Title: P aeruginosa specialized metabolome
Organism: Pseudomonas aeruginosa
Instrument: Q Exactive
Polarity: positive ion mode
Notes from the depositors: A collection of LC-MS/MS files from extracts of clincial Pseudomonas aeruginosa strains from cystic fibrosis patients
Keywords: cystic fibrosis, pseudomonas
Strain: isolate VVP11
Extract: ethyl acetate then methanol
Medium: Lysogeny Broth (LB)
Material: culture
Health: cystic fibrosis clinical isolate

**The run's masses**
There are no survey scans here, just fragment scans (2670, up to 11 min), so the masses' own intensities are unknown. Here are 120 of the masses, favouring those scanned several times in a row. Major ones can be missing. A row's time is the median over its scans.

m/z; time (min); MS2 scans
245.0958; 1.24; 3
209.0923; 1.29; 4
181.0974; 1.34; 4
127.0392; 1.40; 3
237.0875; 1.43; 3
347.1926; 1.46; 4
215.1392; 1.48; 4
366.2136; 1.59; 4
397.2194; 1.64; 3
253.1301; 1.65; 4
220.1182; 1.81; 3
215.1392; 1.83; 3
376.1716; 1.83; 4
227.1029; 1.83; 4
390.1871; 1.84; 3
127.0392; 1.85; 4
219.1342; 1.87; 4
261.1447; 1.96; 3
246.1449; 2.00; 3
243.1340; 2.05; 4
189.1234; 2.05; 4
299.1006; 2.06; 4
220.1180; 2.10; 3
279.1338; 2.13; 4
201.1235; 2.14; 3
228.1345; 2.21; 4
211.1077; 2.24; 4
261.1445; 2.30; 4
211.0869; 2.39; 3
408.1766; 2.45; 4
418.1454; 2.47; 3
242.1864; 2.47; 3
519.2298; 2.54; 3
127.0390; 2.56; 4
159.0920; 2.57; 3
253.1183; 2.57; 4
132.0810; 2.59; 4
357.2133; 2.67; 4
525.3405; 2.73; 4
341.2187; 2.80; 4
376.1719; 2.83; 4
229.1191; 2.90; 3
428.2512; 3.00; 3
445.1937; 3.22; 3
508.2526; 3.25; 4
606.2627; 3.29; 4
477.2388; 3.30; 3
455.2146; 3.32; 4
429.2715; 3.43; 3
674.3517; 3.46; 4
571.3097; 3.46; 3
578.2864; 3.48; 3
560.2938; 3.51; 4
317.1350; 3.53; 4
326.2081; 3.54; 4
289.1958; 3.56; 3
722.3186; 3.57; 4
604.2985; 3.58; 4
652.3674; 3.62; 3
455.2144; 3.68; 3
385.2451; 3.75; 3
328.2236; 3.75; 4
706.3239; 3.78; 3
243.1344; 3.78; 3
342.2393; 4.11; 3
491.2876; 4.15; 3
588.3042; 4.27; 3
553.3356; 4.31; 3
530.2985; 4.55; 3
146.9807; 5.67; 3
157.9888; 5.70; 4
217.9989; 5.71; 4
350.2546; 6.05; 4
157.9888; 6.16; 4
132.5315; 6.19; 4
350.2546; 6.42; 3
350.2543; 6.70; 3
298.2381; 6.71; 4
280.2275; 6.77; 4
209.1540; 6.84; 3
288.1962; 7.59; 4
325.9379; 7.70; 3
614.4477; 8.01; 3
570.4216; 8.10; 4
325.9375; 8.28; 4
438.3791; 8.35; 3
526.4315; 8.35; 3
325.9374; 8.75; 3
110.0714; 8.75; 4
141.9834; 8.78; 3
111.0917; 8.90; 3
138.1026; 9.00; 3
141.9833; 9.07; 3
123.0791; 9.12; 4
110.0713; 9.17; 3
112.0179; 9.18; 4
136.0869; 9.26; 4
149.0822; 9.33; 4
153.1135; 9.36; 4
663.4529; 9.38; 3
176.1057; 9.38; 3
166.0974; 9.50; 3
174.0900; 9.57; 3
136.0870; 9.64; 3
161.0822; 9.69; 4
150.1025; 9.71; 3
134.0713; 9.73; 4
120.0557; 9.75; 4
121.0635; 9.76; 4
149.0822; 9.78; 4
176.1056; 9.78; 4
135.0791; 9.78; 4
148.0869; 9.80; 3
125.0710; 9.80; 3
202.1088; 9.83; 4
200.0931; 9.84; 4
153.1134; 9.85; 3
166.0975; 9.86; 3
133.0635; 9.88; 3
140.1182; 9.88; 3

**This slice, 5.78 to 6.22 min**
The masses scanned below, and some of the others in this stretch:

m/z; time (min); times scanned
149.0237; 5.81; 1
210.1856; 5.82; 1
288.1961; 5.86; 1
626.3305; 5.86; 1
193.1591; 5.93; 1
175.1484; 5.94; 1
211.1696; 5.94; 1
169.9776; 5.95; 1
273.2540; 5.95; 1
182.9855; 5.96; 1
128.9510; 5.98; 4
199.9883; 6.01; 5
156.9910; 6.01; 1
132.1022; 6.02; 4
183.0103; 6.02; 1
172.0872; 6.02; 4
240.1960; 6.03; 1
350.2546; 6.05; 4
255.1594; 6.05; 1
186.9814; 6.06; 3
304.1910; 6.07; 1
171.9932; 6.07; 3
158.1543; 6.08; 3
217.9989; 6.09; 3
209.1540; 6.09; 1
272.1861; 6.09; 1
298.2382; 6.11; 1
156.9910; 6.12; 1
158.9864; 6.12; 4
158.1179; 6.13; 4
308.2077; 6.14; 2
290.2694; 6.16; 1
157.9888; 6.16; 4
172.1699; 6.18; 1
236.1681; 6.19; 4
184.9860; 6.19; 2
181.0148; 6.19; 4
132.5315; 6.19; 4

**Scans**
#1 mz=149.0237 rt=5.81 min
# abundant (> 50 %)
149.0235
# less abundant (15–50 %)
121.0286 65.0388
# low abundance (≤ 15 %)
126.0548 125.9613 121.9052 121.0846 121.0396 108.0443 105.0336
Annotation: Ion formula C8H5O3+; adduct and structure open.
Annotated peaks:
149.0235: C8H5O3+ (precursor)
121.0286: C7H5O2+ (CO lost)
105.0336: C7H5O+ (CO2 lost)
65.0388: C5H5+ (C3O3 lost)

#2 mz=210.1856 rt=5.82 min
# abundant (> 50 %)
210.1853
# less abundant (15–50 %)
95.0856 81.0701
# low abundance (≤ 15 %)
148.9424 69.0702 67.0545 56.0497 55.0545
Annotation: Ion formula C13H24NO+; adduct and structure open.
Annotated peaks:
210.1853: C13H24NO+ (precursor)
95.0856: C7H11+
81.0701: C6H9+
69.0702: C5H9+
67.0545: C5H7+
56.0497: C3H6N+
55.0545: C4H7+

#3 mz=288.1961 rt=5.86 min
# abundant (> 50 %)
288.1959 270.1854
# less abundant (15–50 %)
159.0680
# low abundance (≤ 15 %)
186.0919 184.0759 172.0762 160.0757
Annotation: Ion formula C18H26NO2+; adduct and structure open. Likely class: Quinolines and derivatives.
Annotated peaks:
288.1959: C18H26NO2+ (precursor)
270.1854: C18H24NO+ (H2O lost)
172.0762: C11H10NO+
160.0757: C10H10NO+
159.0680: C10H9NO+•

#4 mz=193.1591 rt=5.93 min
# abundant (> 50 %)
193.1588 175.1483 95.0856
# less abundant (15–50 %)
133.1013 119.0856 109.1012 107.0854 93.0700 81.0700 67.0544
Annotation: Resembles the [M+H-2H2O]+ spectrum of 12-Hydroxy lauric acid (O=C(O)CCCCCCCCCCCO, m/z 181.1587); the precursor differs by +C. Ion formula C13H21O+.
Annotated peaks:
193.1588: C13H21O+ (precursor)
175.1483: C13H19+ (H2O lost)
133.1013: C10H13+ (C3H8O lost)
119.0856: C9H11+ (C4H10O lost)
109.1012: C8H13+ (C5H8O lost)
107.0854: C8H11+ (C5H10O lost)
95.0856: C7H11+ (C6H10O lost)
93.0700: C7H9+
81.0700: C6H9+
67.0544: C5H7+

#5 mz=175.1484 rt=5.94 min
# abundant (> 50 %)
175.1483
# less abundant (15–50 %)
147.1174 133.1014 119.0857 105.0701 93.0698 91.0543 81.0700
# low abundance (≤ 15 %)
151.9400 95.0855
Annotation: Ion formula C13H19+; adduct and structure open. May be an in-source fragment.
Annotated peaks:
175.1483: C13H19+ (precursor)
147.1174: C11H15+ (C2H4 lost)
133.1014: C10H13+ (C3H6 lost)
119.0857: C9H11+ (C4H8 lost)
105.0701: C8H9+ (C5H10 lost)
95.0855: C7H11+ (C6H8 lost)
93.0698: C7H9+ (C6H10 lost)
91.0543: C7H7+ (C6H12 lost)
81.0700: C6H9+ (C7H10 lost)

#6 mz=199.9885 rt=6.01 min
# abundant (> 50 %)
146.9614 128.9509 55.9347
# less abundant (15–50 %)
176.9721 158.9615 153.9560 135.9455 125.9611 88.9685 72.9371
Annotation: Reads as inorganic or metal-containing ion.

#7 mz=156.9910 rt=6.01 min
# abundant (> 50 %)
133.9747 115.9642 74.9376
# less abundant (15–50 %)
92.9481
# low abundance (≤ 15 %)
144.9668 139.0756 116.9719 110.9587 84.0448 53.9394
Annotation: Reads as inorganic or metal-containing ion.

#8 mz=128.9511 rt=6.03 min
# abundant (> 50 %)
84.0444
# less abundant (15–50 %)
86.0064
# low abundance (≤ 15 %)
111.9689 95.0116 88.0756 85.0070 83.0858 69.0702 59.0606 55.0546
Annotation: Tentative composition C2H3Cl2O2+. This spectrum alone may not be enough to confirm it. Much of the strong signal is not assigned to this ion.

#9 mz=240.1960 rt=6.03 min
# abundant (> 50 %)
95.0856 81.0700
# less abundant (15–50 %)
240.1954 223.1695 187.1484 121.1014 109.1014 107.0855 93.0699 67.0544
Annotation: Ion formula C14H26NO2+; adduct and structure open.
Annotated peaks:
240.1954: C14H26NO2+ (precursor)
223.1695: C14H23O2+ (NH3 lost)
187.1484: C14H19+ (2 H2O + NH3 lost)
121.1014: C9H13+
109.1014: C8H13+
107.0855: C8H11+
95.0856: C7H11+
93.0699: C7H9+
81.0700: C6H9+
67.0544: C5H7+

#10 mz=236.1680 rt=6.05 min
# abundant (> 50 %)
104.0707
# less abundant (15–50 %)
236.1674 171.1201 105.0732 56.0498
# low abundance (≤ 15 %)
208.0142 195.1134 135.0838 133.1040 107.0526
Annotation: Candidate ion formulas, none certain: C11H26NO2S+, score 0.78. Top candidate: [M+H]+ of C11H25NO2S. If C11H26NO2S+: fragment formulas: 171.1201 C10H19S+, 135.0838 C6H15OS+, 133.1040 C7H17S+, 107.0526 C4H11OS+, 104.0707 C4H10NO2+, 56.0498 C3H6N+.

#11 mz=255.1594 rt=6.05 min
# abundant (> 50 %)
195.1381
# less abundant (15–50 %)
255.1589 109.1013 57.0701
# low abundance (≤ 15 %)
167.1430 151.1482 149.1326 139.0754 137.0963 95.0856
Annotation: Ion formula C14H23O4+; adduct and structure open.
Annotated peaks:
255.1589: C14H23O4+ (precursor)
195.1381: C12H19O2+ (C2H4O2 lost)
167.1430: C11H19O+ (C3H4O3 lost)
151.1482: C11H19+
149.1326: C11H17+
139.0754: C8H11O2+
137.0963: C9H13O+
109.1013: C8H13+
95.0856: C7H11+
57.0701: C4H9+

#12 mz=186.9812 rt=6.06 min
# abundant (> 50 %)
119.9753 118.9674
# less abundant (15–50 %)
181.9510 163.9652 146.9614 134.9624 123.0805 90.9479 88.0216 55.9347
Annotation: Reads as inorganic or metal-containing ion.

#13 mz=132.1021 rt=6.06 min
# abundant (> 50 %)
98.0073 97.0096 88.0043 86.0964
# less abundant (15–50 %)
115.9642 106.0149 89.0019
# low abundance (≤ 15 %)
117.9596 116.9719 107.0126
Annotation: Ion formula C6H14NO2+; adduct and structure open. Much of the strong signal is not assigned to this ion.

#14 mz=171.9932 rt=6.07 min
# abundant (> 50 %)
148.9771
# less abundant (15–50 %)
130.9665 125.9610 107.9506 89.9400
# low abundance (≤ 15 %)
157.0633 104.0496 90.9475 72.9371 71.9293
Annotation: Reads as inorganic or metal-containing ion.

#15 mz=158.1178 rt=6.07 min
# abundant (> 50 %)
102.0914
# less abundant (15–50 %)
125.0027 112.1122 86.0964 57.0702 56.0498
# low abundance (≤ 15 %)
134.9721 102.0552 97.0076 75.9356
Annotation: C8H16NO2+; most likely C8H15NO2 as [M+H]+. No structure assigned.
Annotated peaks:
112.1122: C7H14N+ (CH2O2 lost)
102.0914: C5H12NO+ (C3H4O lost)
102.0552: C4H8NO2+ (C4H8 lost)
86.0964: C5H12N+ (C3H4O2 lost)
57.0702: C4H9+
56.0498: C3H6N+

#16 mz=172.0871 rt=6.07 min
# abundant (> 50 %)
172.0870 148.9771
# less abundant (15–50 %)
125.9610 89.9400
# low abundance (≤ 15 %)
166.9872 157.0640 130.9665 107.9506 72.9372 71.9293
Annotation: Reads as inorganic or metal-containing ion.

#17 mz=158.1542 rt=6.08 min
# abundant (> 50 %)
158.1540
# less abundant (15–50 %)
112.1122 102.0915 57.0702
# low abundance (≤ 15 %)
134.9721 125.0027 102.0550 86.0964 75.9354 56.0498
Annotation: C9H20NO+; most likely C9H19NO as [M+H]+. No structure assigned.
Annotated peaks:
158.1540: C9H20NO+ (precursor)
112.1122: C7H14N+ (C2H6O lost)
102.0915: C5H12NO+ (C4H8 lost)
86.0964: C5H12N+ (C4H8O lost)
57.0702: C4H9+
56.0498: C3H6N+

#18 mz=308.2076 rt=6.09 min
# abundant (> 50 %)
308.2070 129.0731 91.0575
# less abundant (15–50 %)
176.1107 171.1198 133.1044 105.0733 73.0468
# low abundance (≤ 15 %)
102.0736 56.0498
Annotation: By mass alone: 56.0498 C3H6N+.

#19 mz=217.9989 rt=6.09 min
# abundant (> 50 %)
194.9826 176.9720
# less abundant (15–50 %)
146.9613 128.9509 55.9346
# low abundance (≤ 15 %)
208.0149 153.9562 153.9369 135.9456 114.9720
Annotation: Reads as inorganic or metal-containing ion.

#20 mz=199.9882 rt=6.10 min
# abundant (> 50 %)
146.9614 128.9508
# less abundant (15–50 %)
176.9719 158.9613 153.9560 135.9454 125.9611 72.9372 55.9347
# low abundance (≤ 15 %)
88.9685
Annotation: Reads as inorganic or metal-containing ion.

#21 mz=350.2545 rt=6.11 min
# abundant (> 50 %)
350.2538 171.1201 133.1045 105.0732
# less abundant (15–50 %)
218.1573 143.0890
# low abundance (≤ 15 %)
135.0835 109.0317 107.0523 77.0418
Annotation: Candidate ion formulas, none certain: C18H40NOS2+, score 0.11.

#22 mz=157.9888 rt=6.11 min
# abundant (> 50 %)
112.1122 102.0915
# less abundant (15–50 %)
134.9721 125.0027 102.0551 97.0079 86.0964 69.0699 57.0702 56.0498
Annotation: Unknown.

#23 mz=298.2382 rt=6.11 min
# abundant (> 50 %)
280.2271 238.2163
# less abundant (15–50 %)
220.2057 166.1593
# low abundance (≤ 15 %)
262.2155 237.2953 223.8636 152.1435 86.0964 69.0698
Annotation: C17H32NO3+; most likely C17H31NO3 as [M+H]+. No structure assigned.
Annotated peaks:
280.2271: C17H30NO2+ (H2O lost)
262.2155: C17H28NO+ (2 H2O lost)
238.2163: C15H28NO+ (C2H4O2 lost)
220.2057: C15H26N+ (C2H6O3 lost)
166.1593: C11H20N+
152.1435: C10H18N+
86.0964: C5H12N+
69.0698: C5H9+

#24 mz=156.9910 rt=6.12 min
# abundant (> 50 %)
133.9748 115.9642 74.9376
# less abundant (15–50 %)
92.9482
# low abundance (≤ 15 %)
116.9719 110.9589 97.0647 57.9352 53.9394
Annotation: Reads as inorganic or metal-containing ion.

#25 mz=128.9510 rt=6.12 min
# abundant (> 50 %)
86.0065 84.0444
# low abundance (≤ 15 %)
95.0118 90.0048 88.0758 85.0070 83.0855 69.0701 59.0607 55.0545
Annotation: No confident match or formula.

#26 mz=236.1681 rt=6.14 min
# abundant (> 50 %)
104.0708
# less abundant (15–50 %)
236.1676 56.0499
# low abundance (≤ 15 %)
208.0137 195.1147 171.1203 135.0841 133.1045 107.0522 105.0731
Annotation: Candidate ion formulas, none certain: C11H26NO2S+, score 0.79. Top candidate: [M+H]+ of C11H25NO2S. If C11H26NO2S+: peaks explained: 171.1203 C10H19S+, 135.0841 C6H15OS+, 133.1045 C7H17S+, 107.0522 C4H11OS+, 104.0708 C4H10NO2+, 56.0499 C3H6N+.

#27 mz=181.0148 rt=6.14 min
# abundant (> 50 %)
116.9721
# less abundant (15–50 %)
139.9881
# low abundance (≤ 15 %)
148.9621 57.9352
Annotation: Reads as inorganic or metal-containing ion.

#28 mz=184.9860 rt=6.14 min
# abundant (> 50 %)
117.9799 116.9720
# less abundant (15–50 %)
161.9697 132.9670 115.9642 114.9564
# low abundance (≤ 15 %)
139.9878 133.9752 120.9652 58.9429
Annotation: Reads as inorganic or metal-containing ion.

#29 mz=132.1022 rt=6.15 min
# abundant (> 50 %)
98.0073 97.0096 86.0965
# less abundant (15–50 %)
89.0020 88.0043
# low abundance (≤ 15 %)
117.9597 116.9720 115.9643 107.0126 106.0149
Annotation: Ion formula C6H14NO2+; adduct and structure open. Much of the strong signal is not assigned to this ion.

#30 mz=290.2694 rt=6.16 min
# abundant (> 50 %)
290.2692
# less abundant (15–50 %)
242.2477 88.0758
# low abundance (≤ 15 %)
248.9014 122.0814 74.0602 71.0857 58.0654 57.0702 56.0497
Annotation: C16H36NO3+; most likely C16H35NO3 as [M+H]+. No structure assigned. Likely class: Organonitrogen compounds.
Chance of each structure for C16H35NO3 [M+H]+:
N,N-bis(2-hydroxyethyl)dodecan-1-amine oxide, CCCCCCCCCCCC[N+]([O-])(CCO)CCO 0.49
none of these 0.51
Annotated peaks:
290.2692: C16H36NO3+ (precursor)
242.2477: C15H32NO+ (CH4O2 lost)
122.0814: C4H12NO3+
88.0758: C4H10NO+
74.0602: C3H8NO+
71.0857: C5H11+
58.0654: C3H8N+
57.0702: C4H9+
56.0497: C3H6N+

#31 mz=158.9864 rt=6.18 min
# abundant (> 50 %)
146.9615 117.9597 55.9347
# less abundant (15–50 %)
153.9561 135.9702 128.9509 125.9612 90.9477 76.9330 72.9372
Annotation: Reads as inorganic or metal-containing ion.

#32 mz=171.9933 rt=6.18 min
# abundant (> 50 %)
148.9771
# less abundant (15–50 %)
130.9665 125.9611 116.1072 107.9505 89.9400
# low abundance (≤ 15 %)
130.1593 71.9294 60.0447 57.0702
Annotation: Reads as inorganic or metal-containing ion.

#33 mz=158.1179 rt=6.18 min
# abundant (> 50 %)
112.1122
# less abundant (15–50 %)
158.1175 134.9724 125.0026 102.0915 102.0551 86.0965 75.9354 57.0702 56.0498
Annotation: C8H16NO2+; most likely C8H15NO2 as [M+H]+. No structure assigned. Likely class: Carboxylic acids and derivatives.
Annotated peaks:
158.1175: C8H16NO2+ (precursor)
112.1122: C7H14N+ (CH2O2 lost)
102.0915: C5H12NO+ (C3H4O lost)
102.0551: C4H8NO2+ (C4H8 lost)
86.0965: C5H12N+ (C3H4O2 lost)
57.0702: C4H9+
56.0498: C3H6N+

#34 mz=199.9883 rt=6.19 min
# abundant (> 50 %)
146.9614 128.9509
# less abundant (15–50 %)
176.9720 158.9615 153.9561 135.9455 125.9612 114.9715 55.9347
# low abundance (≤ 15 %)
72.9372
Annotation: Reads as inorganic or metal-containing ion.

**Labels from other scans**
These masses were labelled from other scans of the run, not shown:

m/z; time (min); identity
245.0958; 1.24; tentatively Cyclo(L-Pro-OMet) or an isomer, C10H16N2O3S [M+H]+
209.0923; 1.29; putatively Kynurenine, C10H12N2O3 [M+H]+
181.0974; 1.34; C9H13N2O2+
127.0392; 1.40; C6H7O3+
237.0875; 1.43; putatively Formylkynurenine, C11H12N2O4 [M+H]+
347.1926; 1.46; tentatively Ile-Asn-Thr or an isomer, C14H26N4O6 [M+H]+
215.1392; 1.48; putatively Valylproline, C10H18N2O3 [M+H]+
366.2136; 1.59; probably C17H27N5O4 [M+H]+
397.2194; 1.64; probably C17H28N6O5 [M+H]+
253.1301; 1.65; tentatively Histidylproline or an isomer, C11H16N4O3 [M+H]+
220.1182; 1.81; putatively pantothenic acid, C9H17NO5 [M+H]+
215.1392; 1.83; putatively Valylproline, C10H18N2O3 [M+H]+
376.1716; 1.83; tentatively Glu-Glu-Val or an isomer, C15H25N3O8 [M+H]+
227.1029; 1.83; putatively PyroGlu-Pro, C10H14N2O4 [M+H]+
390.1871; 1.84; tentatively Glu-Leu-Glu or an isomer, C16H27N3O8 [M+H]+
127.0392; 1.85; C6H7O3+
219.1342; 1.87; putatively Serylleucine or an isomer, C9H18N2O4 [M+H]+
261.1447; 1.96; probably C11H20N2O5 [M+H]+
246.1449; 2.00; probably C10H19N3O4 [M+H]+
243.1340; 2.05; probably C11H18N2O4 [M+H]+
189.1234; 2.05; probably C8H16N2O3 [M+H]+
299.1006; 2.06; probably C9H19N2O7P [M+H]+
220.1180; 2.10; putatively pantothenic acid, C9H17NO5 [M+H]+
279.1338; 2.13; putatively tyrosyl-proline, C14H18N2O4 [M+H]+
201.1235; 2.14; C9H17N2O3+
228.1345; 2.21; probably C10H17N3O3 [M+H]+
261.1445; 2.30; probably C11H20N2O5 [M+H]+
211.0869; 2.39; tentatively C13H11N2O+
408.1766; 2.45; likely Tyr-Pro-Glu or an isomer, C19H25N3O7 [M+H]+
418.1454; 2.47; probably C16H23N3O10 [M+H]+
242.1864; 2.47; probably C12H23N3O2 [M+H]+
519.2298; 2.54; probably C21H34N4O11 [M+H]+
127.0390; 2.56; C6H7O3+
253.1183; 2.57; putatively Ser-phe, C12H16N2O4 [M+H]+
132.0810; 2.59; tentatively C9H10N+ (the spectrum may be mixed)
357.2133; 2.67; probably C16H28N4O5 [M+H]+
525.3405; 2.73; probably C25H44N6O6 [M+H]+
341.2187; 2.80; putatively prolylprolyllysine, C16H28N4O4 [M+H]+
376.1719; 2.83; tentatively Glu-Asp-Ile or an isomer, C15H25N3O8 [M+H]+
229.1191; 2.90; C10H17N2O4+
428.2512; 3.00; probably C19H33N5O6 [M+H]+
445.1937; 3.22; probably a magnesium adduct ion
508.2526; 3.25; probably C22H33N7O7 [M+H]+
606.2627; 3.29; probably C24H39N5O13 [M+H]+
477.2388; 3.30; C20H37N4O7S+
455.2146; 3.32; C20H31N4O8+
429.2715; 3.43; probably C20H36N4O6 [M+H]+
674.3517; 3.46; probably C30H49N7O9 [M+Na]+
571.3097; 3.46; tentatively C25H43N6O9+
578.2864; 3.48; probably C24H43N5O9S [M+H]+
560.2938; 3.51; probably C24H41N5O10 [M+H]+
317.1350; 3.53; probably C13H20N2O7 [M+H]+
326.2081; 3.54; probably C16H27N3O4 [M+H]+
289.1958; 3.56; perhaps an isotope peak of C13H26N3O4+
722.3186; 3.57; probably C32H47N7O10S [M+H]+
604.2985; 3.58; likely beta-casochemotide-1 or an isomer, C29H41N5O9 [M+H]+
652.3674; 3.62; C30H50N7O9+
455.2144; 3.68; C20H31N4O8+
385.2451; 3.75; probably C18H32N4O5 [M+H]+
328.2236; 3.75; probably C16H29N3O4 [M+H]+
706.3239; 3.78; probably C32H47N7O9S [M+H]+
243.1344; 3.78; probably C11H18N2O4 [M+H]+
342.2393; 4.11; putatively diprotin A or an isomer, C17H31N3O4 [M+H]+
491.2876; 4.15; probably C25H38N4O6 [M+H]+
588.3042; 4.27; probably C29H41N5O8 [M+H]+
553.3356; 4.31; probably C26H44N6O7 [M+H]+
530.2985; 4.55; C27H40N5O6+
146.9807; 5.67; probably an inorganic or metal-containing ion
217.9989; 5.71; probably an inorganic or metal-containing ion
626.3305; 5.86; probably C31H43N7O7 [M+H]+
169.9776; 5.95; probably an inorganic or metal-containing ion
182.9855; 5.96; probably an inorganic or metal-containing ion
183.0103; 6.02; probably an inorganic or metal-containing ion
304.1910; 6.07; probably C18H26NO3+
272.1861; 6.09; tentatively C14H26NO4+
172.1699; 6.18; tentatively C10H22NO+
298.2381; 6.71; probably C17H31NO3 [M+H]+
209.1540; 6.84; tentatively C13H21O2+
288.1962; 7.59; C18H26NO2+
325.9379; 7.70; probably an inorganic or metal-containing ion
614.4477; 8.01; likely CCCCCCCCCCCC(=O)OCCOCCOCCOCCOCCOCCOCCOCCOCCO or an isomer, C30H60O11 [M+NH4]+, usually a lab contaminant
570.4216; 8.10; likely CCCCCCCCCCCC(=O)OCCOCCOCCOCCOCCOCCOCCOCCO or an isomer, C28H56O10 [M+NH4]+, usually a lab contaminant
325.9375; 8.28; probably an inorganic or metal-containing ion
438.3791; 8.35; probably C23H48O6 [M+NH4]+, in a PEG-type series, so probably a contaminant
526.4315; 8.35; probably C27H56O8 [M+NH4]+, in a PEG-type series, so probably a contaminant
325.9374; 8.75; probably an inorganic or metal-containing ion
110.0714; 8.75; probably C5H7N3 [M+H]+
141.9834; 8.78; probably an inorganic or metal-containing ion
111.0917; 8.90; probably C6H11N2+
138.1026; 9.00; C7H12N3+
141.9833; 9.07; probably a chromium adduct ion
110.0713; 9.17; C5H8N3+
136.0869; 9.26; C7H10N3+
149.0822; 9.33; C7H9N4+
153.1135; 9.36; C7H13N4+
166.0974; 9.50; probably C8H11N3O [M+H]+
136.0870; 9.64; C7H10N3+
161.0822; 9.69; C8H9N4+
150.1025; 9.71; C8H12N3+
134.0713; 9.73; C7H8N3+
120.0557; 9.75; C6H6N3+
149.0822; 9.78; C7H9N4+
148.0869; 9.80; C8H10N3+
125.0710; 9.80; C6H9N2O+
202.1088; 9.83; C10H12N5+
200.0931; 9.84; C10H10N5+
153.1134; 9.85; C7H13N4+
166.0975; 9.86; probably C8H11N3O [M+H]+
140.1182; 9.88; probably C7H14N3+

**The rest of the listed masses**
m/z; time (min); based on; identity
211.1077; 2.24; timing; probably [M+H-NH3]+ of the molecule that gives 228.1345 (C10H17N3O3)
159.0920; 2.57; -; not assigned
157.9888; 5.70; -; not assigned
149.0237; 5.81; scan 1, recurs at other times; C8H5O3+ (perhaps background, or a peak's tail)
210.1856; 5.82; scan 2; C13H24NO+
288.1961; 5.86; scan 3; C18H26NO2+
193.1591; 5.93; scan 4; C13H21O+
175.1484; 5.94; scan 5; C13H19+
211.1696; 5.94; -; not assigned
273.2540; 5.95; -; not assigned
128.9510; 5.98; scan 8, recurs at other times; tentatively C2H3Cl2O2+ (the spectrum may be mixed) (perhaps background, or a peak's tail)
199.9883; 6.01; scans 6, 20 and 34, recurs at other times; probably an inorganic or metal-containing ion (perhaps background, or a peak's tail)
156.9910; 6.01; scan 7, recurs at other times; probably an inorganic or metal-containing ion (perhaps background, or a peak's tail)
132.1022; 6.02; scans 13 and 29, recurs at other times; probably C6H14NO2+ (the spectrum may be mixed) (perhaps background, or a peak's tail)
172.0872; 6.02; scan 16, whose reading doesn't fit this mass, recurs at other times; not assigned (perhaps background, or a peak's tail)
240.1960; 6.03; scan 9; C14H26NO2+
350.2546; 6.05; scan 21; not assigned
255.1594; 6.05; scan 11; C14H23O4+
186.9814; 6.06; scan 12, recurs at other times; probably an inorganic or metal-containing ion (perhaps background, or a peak's tail)
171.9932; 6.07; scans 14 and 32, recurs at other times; probably an inorganic or metal-containing ion (perhaps background, or a peak's tail)
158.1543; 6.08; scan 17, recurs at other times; probably C9H19NO [M+H]+ (perhaps background, or a peak's tail)
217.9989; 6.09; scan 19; probably an inorganic or metal-containing ion
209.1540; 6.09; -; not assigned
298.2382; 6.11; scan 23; probably C17H31NO3 [M+H]+
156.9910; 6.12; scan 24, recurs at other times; probably an inorganic or metal-containing ion (perhaps background, or a peak's tail)
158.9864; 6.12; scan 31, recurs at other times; probably an inorganic or metal-containing ion (perhaps background, or a peak's tail)
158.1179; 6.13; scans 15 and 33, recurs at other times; probably C8H15NO2 [M+H]+ (perhaps background, or a peak's tail)
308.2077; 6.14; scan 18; not assigned
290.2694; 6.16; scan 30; probably C16H35NO3 [M+H]+
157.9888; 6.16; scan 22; not assigned
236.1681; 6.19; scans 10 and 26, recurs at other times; not assigned (perhaps background, or a peak's tail)
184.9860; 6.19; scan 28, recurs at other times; probably an inorganic or metal-containing ion (perhaps background, or a peak's tail)
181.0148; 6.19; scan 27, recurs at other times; probably an inorganic or metal-containing ion (perhaps background, or a peak's tail)
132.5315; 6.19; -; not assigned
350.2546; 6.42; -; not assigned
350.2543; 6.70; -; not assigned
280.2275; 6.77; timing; probably [M+H-H2O]+ of the molecule that gives 298.2381 (C17H31NO3)
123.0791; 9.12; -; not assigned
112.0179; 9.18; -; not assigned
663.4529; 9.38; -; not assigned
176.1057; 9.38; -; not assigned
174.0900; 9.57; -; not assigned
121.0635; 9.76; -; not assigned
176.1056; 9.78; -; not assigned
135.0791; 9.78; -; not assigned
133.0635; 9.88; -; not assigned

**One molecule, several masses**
- At 2.21 min, 2 masses probably come from one molecule, C10H17N3O3: 228.1345 [M+H]+ and 211.1077 [M+H-NH3]+.
- At 6.71 min, 2 masses probably come from one molecule, C17H31NO3: 298.2381 [M+H]+ and 280.2275 [M+H-H2O]+.